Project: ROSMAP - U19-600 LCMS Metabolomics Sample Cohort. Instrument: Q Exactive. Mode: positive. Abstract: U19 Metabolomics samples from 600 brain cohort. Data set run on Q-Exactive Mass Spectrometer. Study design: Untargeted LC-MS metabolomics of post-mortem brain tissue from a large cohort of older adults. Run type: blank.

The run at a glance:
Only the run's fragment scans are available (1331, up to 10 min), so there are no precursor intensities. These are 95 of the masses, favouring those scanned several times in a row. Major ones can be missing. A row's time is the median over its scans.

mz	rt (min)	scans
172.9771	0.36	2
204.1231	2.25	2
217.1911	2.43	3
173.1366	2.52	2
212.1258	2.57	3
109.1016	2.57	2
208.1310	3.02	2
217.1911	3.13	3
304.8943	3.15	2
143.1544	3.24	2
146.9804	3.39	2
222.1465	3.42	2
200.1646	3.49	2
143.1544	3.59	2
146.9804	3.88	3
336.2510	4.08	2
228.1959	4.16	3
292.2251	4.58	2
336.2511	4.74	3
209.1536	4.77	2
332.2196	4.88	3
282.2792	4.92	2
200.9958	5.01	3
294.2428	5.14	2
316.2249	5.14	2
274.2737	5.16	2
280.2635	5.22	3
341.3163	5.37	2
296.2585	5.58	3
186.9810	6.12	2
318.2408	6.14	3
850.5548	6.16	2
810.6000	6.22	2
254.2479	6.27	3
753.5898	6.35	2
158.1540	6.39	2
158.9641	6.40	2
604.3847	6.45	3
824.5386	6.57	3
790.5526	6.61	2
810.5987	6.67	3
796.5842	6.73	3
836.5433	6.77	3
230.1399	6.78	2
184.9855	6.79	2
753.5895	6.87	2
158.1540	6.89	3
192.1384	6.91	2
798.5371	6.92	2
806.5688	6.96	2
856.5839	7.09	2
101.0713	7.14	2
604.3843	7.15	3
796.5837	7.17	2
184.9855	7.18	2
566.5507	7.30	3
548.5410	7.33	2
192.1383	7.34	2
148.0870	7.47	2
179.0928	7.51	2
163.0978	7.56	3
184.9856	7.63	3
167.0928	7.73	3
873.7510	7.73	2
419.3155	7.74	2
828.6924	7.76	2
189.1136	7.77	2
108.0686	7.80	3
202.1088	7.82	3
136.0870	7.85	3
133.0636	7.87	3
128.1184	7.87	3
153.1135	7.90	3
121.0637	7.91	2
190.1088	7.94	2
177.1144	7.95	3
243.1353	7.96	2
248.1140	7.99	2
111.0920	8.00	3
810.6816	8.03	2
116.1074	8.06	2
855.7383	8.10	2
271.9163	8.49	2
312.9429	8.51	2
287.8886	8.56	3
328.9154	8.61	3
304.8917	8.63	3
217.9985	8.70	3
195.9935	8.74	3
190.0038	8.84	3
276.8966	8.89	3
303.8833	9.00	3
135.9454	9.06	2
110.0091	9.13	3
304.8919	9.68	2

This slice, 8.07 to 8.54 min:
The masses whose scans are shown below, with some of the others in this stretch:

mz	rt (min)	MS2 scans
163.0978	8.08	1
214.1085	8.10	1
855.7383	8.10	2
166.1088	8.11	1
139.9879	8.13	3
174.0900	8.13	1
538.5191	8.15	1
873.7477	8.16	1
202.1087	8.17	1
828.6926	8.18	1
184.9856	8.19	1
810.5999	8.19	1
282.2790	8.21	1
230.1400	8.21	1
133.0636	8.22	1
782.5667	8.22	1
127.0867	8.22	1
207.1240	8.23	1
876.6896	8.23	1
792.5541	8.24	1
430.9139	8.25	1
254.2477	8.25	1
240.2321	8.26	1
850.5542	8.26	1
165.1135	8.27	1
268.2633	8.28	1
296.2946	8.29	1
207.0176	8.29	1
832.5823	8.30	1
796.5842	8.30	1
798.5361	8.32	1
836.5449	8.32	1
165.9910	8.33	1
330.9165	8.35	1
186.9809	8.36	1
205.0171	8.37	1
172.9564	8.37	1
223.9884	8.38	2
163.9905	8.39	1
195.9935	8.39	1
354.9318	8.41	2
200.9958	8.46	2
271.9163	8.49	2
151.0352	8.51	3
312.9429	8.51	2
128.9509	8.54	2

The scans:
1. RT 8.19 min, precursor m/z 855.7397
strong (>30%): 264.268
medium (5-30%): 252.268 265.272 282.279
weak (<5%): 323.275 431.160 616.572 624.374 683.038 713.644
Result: Tentatively the lipid HexCer 44:2;O2 (C50H95NO8, [M+NH4]+).
Peaks:
- 323.275 = C24H35+
- 264.268 = C18H34N+

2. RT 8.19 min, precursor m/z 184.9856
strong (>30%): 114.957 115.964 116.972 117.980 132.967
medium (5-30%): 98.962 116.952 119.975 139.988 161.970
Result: Likely inorganic or metal-containing ion. This scan alone may not settle the call.

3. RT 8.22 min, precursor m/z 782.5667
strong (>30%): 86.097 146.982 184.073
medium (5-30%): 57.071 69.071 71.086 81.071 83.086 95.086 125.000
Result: Likely formula C42H82NO8P ([M+Na]+, ion C42H82NNaO8P+). Likely class: Glycerophospholipids.
Peaks:
- 146.982 = C2H5NaO4P+
- 95.086 = C7H11+
- 86.097 = C5H12N+
- 83.086 = C6H11+
- 81.071 = C6H9+
- 71.086 = C5H11+
- 69.071 = C5H9+
- 57.071 = C4H9+

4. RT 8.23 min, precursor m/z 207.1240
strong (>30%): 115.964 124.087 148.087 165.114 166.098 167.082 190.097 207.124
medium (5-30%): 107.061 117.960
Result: Best ion formula, uncertain: C10H15N4O+.
Peaks:
- 207.124 = C10H15N4O+ (precursor)
- 190.097 = C10H12N3O+ (NH3 lost)
- 166.098 = C8H12N3O+ (C2H3N lost)
- 165.114 = C8H13N4+ (C2H2O lost)
- 148.087 = C8H10N3+ (C2H5NO lost)
- 124.087 = C6H10N3+ (C4H5NO lost)
- 107.061 = C6H7N2+ (C4H8N2O lost)

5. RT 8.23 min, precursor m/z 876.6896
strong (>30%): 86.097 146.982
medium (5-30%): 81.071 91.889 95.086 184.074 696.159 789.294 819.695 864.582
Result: By mass alone: 95.086 C7H11+, 86.097 C5H12N+, 81.071 C6H9+. Formula: undetermined. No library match.

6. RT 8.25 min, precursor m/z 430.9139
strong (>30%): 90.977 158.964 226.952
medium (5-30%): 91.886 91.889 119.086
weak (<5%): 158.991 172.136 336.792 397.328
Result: Likely salt cluster ion.

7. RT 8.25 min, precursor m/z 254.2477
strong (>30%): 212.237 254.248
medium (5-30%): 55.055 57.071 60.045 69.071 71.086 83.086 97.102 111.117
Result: Likely formula C16H31NO ([M+H]+, ion C16H32NO+).
Peaks:
- 254.248 = C16H32NO+ (precursor)
- 212.237 = C14H30N+ (C2H2O lost)
- 111.117 = C8H15+ (C8H17NO lost)
- 97.102 = C7H13+ (C9H19NO lost)
- 83.086 = C6H11+ (C10H21NO lost)
- 71.086 = C5H11+ (C11H21NO lost)
- 69.071 = C5H9+ (C11H23NO lost)
- 60.045 = C2H6NO+ (C14H26 lost)
- 57.071 = C4H9+ (C12H23NO lost)
- 55.055 = C4H7+ (C12H25NO lost)

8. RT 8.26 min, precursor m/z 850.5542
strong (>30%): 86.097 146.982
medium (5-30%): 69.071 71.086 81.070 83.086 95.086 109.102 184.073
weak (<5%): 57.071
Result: By mass alone: 109.102 C8H13+, 95.086 C7H11+, 86.097 C5H12N+, 83.086 C6H11+, 81.070 C6H9+, 71.086 C5H11+, 69.071 C5H9+. Formula: undetermined. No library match.

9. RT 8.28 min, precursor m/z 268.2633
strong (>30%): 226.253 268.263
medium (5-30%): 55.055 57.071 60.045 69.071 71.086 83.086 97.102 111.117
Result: Best ion formula, uncertain: C17H34NO+.
Peaks:
- 268.263 = C17H34NO+ (precursor)
- 226.253 = C15H32N+ (C2H2O lost)
- 111.117 = C8H15+ (C9H19NO lost)
- 97.102 = C7H13+ (C10H21NO lost)
- 83.086 = C6H11+ (C11H23NO lost)
- 71.086 = C5H11+ (C12H23NO lost)
- 69.071 = C5H9+ (C12H25NO lost)
- 60.045 = C2H6NO+
- 57.071 = C4H9+
- 55.055 = C4H7+

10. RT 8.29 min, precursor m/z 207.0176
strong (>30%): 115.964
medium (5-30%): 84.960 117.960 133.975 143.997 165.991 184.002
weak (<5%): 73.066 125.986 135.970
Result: Likely inorganic or metal-containing ion.

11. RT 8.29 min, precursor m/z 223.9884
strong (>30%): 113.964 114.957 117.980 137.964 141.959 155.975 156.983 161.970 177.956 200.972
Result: Likely inorganic or metal-containing ion.

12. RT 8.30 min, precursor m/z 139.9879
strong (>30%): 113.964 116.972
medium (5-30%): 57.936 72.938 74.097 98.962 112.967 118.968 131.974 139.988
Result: Likely inorganic or metal-containing ion.

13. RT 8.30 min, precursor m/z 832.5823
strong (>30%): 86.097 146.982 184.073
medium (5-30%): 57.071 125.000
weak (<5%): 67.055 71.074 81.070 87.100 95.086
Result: Best ion formula, uncertain: C46H84NNaO8P+. Likely class: Glycerophospholipids.
Peaks:
- 146.982 = C2H5NaO4P+
- 95.086 = C7H11+
- 86.097 = C5H12N+
- 81.070 = C6H9+
- 57.071 = C4H9+

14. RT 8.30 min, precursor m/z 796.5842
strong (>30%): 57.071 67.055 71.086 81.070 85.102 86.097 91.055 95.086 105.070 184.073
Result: Ion formula C45H83NO8P+; adduct and structure open. Likely class: Glycerophospholipids. This scan alone may not settle the call.
Peaks:
- 184.073 = C5H15NO4P+
- 105.070 = C8H9+
- 95.086 = C7H11+
- 91.055 = C7H7+
- 86.097 = C5H12N+
- 85.102 = C6H13+
- 81.070 = C6H9+
- 71.086 = C5H11+
- 67.055 = C5H7+
- 57.071 = C4H9+

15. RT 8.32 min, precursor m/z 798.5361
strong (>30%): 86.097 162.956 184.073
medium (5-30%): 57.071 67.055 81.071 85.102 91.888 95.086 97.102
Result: By mass alone: 97.102 C7H13+, 95.086 C7H11+, 86.097 C5H12N+, 85.102 C6H13+, 81.071 C6H9+, 67.055 C5H7+. Formula: undetermined. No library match.

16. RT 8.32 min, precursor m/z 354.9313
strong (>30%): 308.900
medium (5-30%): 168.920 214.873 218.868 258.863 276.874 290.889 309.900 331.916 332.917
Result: Likely inorganic or metal-containing ion.

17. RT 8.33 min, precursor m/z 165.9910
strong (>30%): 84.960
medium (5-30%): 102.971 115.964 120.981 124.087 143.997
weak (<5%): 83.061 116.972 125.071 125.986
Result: Likely inorganic or metal-containing ion. This scan alone may not settle the call.

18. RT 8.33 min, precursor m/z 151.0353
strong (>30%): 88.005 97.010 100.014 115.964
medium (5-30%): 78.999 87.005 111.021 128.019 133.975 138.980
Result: Reads as magnesium adduct ion (MgC5H7N2O2+). This scan alone may not settle the call.

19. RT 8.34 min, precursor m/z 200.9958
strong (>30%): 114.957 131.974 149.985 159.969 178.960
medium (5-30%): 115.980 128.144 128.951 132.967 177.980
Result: Likely inorganic or metal-containing ion.

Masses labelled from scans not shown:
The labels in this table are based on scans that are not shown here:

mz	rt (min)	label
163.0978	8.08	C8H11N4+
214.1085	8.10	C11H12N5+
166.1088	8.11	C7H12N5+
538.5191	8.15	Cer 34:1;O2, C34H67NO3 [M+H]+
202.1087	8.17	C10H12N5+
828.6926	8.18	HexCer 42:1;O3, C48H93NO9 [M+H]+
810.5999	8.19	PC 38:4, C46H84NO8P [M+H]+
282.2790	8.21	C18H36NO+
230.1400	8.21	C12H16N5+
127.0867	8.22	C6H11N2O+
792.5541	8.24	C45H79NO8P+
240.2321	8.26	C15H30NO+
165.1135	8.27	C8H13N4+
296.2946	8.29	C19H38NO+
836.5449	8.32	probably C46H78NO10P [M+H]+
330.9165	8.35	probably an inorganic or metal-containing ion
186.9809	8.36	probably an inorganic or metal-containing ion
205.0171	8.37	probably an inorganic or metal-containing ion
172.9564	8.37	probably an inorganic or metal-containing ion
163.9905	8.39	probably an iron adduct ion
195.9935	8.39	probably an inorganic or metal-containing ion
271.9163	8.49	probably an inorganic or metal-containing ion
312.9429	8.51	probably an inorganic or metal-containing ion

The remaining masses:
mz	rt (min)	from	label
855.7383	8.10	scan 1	tentatively HexCer 44:2;O2, C50H95NO8 [M+NH4]+
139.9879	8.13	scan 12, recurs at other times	probably an inorganic or metal-containing ion (perhaps background, or a peak's tail)
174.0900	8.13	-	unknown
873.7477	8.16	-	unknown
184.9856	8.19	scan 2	probably an inorganic or metal-containing ion
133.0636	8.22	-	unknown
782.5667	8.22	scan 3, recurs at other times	probably C42H82NO8P [M+Na]+ (perhaps background, or a peak's tail)
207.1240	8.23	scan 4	tentatively C10H15N4O+
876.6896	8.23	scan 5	unknown
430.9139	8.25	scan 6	probably a salt cluster ion
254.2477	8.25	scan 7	probably C16H31NO [M+H]+
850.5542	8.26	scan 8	unknown
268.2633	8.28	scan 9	tentatively C17H34NO+
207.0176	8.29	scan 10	probably an inorganic or metal-containing ion
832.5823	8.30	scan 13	tentatively C46H84NNaO8P+
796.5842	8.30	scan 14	probably C45H83NO8P+
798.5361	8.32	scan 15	unknown
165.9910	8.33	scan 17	probably an inorganic or metal-containing ion
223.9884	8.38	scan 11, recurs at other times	probably an inorganic or metal-containing ion (perhaps background, or a peak's tail)
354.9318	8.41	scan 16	probably an inorganic or metal-containing ion
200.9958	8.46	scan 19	probably an inorganic or metal-containing ion
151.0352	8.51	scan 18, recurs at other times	probably a magnesium adduct ion (perhaps background, or a peak's tail)
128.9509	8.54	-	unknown